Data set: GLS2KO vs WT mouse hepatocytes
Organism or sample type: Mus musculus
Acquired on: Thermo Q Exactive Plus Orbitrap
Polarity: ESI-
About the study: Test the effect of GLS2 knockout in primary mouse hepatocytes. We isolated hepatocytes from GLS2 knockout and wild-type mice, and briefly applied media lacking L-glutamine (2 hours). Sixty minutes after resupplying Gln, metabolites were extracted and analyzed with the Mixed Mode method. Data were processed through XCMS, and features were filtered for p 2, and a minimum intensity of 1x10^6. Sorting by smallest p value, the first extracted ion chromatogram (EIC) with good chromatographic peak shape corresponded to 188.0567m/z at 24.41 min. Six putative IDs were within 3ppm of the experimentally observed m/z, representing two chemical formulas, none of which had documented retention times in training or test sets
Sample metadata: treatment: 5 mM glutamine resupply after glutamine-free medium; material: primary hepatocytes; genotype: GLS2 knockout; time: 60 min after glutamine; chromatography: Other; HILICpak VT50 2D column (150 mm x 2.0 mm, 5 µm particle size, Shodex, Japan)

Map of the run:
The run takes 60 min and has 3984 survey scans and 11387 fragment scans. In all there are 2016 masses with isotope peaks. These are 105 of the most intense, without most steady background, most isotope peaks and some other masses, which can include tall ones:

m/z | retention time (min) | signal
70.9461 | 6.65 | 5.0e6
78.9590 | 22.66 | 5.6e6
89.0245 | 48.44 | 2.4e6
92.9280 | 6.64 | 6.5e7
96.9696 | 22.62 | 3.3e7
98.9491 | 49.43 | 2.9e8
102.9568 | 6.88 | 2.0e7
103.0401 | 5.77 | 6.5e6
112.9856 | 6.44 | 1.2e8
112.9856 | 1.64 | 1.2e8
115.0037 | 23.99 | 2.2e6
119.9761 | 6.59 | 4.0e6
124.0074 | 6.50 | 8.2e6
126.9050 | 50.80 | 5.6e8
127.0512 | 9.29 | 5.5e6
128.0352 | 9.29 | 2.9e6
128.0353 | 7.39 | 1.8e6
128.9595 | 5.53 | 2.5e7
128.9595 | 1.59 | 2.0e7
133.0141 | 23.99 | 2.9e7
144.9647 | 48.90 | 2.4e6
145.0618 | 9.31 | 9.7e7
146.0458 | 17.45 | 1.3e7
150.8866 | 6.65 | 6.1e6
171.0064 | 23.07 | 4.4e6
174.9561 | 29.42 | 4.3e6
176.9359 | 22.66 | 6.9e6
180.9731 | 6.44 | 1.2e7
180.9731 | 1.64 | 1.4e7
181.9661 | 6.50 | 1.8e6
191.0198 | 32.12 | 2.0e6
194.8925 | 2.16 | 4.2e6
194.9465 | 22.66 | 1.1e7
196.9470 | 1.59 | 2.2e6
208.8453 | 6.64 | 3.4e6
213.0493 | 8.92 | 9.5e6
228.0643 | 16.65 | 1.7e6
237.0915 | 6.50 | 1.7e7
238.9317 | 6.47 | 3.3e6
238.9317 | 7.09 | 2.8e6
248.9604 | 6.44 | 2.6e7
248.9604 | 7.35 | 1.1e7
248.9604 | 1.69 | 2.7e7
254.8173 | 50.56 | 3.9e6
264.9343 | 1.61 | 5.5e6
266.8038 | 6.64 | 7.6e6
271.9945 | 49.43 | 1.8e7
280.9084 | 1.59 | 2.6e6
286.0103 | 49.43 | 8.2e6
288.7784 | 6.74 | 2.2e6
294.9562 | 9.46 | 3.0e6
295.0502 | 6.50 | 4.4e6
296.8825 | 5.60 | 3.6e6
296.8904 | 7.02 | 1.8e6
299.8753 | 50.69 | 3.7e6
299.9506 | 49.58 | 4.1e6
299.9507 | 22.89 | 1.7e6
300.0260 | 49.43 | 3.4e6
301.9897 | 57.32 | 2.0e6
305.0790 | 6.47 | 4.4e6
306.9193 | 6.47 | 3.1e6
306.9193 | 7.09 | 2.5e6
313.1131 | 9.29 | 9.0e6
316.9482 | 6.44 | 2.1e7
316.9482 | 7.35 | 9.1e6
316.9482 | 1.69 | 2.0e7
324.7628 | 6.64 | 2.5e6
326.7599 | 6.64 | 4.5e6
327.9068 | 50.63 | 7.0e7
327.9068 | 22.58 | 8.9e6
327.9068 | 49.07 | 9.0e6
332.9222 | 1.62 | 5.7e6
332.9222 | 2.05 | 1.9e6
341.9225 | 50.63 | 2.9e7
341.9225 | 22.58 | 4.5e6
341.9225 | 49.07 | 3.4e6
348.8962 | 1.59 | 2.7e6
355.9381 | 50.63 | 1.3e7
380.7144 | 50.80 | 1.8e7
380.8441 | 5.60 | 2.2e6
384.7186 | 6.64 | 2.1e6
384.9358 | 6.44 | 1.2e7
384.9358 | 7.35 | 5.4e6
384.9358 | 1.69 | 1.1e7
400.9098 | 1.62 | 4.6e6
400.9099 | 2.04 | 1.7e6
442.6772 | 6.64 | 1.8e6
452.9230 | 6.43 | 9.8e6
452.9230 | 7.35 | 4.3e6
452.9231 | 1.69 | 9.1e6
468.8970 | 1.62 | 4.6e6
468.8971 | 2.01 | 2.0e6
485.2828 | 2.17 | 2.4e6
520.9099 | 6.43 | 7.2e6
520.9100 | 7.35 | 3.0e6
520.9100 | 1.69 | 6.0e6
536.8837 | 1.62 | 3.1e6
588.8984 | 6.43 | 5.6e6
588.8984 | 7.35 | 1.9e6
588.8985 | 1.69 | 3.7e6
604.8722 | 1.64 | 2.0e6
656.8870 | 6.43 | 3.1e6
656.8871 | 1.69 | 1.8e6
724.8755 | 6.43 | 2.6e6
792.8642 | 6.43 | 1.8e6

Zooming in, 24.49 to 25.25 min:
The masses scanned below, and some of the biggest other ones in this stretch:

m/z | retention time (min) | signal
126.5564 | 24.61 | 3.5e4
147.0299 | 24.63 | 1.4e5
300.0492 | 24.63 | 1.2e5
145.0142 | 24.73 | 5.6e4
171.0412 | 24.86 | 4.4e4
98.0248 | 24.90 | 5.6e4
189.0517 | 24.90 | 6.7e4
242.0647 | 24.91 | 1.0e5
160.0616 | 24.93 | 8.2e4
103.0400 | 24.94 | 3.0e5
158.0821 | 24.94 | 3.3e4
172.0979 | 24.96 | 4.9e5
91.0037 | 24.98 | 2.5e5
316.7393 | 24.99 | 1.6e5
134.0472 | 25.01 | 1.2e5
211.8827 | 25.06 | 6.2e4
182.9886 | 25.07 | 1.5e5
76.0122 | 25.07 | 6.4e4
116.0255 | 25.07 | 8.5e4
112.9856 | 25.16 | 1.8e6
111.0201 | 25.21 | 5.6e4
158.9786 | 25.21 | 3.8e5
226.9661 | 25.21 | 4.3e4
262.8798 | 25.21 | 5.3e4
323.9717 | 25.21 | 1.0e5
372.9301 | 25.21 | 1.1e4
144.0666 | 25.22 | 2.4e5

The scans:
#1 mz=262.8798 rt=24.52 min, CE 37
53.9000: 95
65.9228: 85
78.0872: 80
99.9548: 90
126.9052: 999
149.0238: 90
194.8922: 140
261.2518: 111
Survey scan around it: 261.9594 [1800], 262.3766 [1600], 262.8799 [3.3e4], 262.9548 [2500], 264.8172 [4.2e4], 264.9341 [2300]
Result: Reads as inorganic or metal-containing ion.

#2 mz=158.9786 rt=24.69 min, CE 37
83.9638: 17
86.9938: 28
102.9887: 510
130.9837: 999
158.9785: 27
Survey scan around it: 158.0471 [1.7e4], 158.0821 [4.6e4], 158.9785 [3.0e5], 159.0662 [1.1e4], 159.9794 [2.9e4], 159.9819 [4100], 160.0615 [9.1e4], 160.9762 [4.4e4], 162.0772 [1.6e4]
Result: Likely magnesium adduct ion: MgC3H3O6-.

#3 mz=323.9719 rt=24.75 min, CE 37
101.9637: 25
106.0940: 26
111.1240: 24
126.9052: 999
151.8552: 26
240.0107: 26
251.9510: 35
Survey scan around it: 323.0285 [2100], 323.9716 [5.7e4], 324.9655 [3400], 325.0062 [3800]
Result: Reads as inorganic or metal-containing ion.

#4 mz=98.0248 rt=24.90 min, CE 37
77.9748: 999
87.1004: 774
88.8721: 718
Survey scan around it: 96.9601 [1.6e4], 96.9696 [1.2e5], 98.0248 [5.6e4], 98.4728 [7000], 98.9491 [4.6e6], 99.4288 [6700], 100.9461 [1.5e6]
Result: The ion is C4H4NO2-. Some main peaks are unassigned, so the spectrum may be mixed.

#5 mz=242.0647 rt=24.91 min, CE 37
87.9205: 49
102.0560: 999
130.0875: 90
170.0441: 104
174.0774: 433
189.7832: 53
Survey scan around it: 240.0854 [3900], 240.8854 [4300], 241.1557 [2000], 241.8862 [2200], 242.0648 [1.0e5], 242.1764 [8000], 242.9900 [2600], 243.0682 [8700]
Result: Ion C8H13NNaO6-, likely [M-H+HCOONa]- of C7H13NO4; structure open. Class: Carboxylic acids and derivatives. Another ion of the same compound would help confirm this.
Fragment ions: 102.0560 = C4H8NO2-; 130.0875 = C6H12NO2-; 170.0441 = C5H9NNaO4- (loss of C3H4O2); 174.0774 = C7H12NO4- (loss of CHNaO2)

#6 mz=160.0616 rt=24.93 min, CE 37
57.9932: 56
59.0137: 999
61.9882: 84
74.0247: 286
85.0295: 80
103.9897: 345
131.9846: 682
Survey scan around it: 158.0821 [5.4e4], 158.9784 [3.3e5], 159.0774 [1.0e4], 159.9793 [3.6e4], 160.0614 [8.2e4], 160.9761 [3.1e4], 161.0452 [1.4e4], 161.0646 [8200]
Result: The ion is C6H10NO4-.
Fragment ions: 57.9932 = CNO2-; 59.0137 = C2H3O2-; 74.0247 = C2H4NO2- (loss of C4H6O2); 85.0295 = C4H5O2- (loss of C2H5NO2)

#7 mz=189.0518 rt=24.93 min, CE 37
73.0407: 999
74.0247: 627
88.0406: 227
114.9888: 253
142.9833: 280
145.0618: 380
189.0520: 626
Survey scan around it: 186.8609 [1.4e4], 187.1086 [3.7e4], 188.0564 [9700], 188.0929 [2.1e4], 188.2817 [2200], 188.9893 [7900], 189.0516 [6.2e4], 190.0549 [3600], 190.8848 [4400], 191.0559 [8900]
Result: [M-H]- of C6H10N2O5; a weak lead is Glycyl-dl-aspartic acid, NCC(=O)NC(CC(=O)O)C(=O)O or something close to it. Class: Carboxylic acids and derivatives.
Fragment ions: 73.0407 = C2H5N2O-; 74.0247 = C2H4NO2-; 88.0406 = C3H6NO2-; 145.0618 = C5H9N2O3- (loss of CO2); 189.0520 = C6H9N2O5- (precursor)

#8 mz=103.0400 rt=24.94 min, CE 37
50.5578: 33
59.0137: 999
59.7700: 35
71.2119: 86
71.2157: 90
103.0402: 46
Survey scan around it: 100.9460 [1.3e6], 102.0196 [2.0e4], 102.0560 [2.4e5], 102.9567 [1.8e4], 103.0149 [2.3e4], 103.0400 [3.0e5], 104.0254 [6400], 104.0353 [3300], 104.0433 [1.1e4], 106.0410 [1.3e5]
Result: The ion is C4H7O3-. This scan alone may not settle the call.
Fragment ions: 59.0137 = C2H3O2- (loss of C2H4O); 103.0402 = C4H7O3- (precursor)

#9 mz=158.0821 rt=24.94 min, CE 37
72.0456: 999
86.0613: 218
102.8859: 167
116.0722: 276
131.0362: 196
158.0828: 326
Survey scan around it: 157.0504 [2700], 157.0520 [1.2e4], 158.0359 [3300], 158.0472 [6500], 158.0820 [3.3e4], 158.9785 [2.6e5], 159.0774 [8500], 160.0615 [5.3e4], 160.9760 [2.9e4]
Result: Ion C7H12NO3-, likely [M-H]- of C7H13NO3; structure open.
Fragment ions: 72.0456 = C3H6NO- (loss of C4H6O2); 86.0613 = C4H8NO- (loss of C3H4O2); 116.0722 = C5H10NO2- (loss of C2H2O); 158.0828 = C7H12NO3- (precursor)

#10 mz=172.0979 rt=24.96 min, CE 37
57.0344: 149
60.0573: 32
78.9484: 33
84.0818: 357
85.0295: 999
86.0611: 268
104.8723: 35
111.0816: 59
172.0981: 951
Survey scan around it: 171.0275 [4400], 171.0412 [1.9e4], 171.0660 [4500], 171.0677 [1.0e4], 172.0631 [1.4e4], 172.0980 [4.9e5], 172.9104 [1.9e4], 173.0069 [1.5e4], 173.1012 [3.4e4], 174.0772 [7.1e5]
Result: The ion is C8H14NO3-.
Fragment ions: 57.0344 = C3H5O-; 84.0818 = C5H10N- (loss of C3H4O3); 85.0295 = C4H5O2- (loss of C4H9NO); 86.0611 = C4H8NO- (loss of C4H6O2); 111.0816 = C7H11O- (loss of CH3NO2); 172.0981 = C8H14NO3- (precursor)

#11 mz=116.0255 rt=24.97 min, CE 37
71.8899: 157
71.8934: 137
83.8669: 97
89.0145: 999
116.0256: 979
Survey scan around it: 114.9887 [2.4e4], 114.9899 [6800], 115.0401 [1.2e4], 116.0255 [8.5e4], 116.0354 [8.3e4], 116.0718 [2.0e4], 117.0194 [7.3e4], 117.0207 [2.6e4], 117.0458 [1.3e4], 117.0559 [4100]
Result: Ion C6H2N3-, likely [M-H]- of C6H3N3; structure open. The spectrum may be mixed.

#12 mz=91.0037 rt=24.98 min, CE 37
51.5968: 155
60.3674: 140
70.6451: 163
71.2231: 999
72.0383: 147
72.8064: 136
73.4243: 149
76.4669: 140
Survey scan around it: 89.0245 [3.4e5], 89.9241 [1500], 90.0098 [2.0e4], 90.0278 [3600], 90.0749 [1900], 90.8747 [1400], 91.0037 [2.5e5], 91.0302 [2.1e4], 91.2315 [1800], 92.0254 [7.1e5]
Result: Best ion formula, uncertain: C2H3O4-. This scan alone may not settle the call. Some main peaks are unassigned, so the spectrum may be mixed.

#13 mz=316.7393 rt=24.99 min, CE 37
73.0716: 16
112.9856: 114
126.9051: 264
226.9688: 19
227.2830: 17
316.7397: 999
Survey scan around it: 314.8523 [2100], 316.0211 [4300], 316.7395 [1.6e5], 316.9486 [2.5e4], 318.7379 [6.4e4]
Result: Reads as inorganic or metal-containing ion.

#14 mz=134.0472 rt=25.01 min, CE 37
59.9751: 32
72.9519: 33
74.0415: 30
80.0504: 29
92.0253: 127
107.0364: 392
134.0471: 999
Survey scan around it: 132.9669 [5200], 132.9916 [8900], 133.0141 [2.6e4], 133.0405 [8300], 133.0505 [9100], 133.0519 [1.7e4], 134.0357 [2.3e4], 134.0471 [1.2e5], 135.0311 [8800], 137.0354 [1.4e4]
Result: Ion C5H4N5-, likely [M-H]- of C5H5N5; structure open.
Fragment ions: 92.0253 = C4H2N3- (loss of CH2N2); 107.0364 = C4H3N4- (loss of HCN); 134.0471 = C5H4N5- (precursor)
Ranked candidates for C5H5N5 [M-H]-: Adenine, Nc1nc[nH]c2ncnc1-2 (22%); 1H-Pyrazolo[3,4-d]pyrimidin-4-amine, Nc1ncnc2[nH]ncc12 (7%); other (71%)

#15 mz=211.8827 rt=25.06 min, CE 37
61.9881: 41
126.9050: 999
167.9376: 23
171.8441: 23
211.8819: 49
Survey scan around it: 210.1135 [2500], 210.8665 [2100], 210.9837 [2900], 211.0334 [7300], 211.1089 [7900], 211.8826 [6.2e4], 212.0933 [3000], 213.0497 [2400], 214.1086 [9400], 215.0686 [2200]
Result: Reads as inorganic or metal-containing ion.

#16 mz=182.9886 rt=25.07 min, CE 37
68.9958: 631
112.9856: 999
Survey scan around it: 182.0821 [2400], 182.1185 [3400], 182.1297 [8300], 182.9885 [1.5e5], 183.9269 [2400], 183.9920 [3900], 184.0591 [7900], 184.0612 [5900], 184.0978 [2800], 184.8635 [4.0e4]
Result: The ion is C3HF6O2-.
Fragment ions: 68.9958 = CF3-; 112.9856 = C2F3O2- (loss of CHF3)

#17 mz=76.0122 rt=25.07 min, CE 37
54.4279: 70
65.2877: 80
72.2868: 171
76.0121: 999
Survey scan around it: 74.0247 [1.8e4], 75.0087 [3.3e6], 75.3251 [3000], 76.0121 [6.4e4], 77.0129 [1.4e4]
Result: The ion is C2H3O3-. What was isolated is the M+1 isotope of that ion.

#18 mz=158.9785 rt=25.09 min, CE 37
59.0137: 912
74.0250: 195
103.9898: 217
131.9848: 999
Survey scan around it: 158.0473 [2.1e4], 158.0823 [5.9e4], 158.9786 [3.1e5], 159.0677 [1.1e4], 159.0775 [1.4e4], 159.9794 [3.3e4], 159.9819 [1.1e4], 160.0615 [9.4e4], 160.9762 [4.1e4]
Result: Reads as inorganic or metal-containing ion. This scan alone may not settle the call.

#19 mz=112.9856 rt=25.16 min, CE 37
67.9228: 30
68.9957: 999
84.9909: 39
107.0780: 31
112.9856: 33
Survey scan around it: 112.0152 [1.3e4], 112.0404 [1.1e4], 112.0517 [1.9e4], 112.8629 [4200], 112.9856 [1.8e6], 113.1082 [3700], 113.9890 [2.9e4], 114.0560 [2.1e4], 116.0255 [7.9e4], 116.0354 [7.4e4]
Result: Ion C2F3O2-, likely [M-H]- of C2HF3O2; structure open.
Fragment ions: 68.9957 = CF3- (loss of CO2); 112.9856 = C2F3O2- (precursor)
Ranked candidates for C2HF3O2 [M-H]-: Trifluoroacetic acid, O=C(O)C(F)(F)F (49%); 2,2-difluoro-2-hydroxyacetyl fluoride, O=C(F)C(O)(F)F (15%); fluoro 2,2-difluoroacetate, O=C(OF)C(F)F (3%); other (33%)

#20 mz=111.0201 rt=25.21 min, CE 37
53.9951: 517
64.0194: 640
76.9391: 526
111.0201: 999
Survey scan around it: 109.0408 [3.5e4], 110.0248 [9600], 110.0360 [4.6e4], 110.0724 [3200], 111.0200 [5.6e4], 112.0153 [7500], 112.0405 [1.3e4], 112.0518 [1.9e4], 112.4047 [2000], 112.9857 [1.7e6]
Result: The ion is C4H3N2O2-.

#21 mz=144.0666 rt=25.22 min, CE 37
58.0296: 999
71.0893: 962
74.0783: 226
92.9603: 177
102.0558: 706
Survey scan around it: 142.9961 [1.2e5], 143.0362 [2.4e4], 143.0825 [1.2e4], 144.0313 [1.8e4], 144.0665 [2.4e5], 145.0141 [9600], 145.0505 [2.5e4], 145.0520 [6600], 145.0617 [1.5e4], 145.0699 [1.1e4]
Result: Ion C6H10NO3-, likely [M-H]- of C6H11NO3; structure open. Class: Carboxylic acids and derivatives.
Fragment ions: 58.0296 = C2H4NO- (loss of C4H6O2); 102.0558 = C4H8NO2- (loss of C2H2O)
Ranked candidates for C6H11NO3 [M-H]-: 4-acetamidobutanoate, CC(=O)NCCCC(=O)O (19%); 3-acetamidobutanoic acid, CC(=O)NC(C)CC(=O)O (9%); 2-acetamidobutanoic acid, CCC(NC(C)=O)C(=O)O (3%); other (69%)

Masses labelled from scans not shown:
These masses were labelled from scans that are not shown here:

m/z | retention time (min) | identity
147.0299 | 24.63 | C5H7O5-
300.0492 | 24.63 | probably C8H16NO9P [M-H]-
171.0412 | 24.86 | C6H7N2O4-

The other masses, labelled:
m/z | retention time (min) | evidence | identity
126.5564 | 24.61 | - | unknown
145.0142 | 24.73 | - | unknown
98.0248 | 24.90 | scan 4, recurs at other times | probably C4H4NO2- (the spectrum may be mixed) (perhaps background, or a peak's tail)
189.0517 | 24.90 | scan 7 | tentatively Glycyl-dl-aspartic acid or an isomer, C6H10N2O5 [M-H]-
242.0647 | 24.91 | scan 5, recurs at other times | probably C7H13NO4 [M-H+HCOONa]- (perhaps background, or a peak's tail)
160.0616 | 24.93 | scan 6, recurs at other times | C6H10NO4- (perhaps background, or a peak's tail)
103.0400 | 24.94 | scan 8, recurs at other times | probably C4H7O3- (perhaps background, or a peak's tail)
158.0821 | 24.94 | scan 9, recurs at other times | probably C7H13NO3 [M-H]- (perhaps background, or a peak's tail)
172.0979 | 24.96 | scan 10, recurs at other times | C8H14NO3- (perhaps background, or a peak's tail)
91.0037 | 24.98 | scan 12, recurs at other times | tentatively C2H3O4- (the spectrum may be mixed) (perhaps background, or a peak's tail)
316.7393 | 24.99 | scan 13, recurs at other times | probably an inorganic or metal-containing ion (perhaps background, or a peak's tail)
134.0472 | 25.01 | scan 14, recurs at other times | probably C5H5N5 [M-H]- (perhaps background, or a peak's tail)
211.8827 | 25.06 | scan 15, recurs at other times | probably an inorganic or metal-containing ion (perhaps background, or a peak's tail)
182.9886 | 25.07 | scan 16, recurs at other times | C3HF6O2- (perhaps background, or a peak's tail)
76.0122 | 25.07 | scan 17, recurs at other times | perhaps an isotope peak of C2H3O3- (perhaps background, or a peak's tail)
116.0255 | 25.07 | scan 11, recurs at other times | probably C6H3N3 [M-H]- (the spectrum may be mixed) (perhaps background, or a peak's tail)
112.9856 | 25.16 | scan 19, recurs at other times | probably C2HF3O2 [M-H]- (perhaps background, or a peak's tail)
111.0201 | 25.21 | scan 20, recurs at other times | probably C4H3N2O2- (perhaps background, or a peak's tail)
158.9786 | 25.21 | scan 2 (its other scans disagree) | probably a magnesium adduct ion
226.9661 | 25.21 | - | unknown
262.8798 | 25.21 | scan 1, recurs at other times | probably an inorganic or metal-containing ion (perhaps background, or a peak's tail)
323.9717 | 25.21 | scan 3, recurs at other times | probably an inorganic or metal-containing ion (perhaps background, or a peak's tail)
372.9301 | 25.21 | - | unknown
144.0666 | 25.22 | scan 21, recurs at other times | probably C6H11NO3 [M-H]- (perhaps background, or a peak's tail)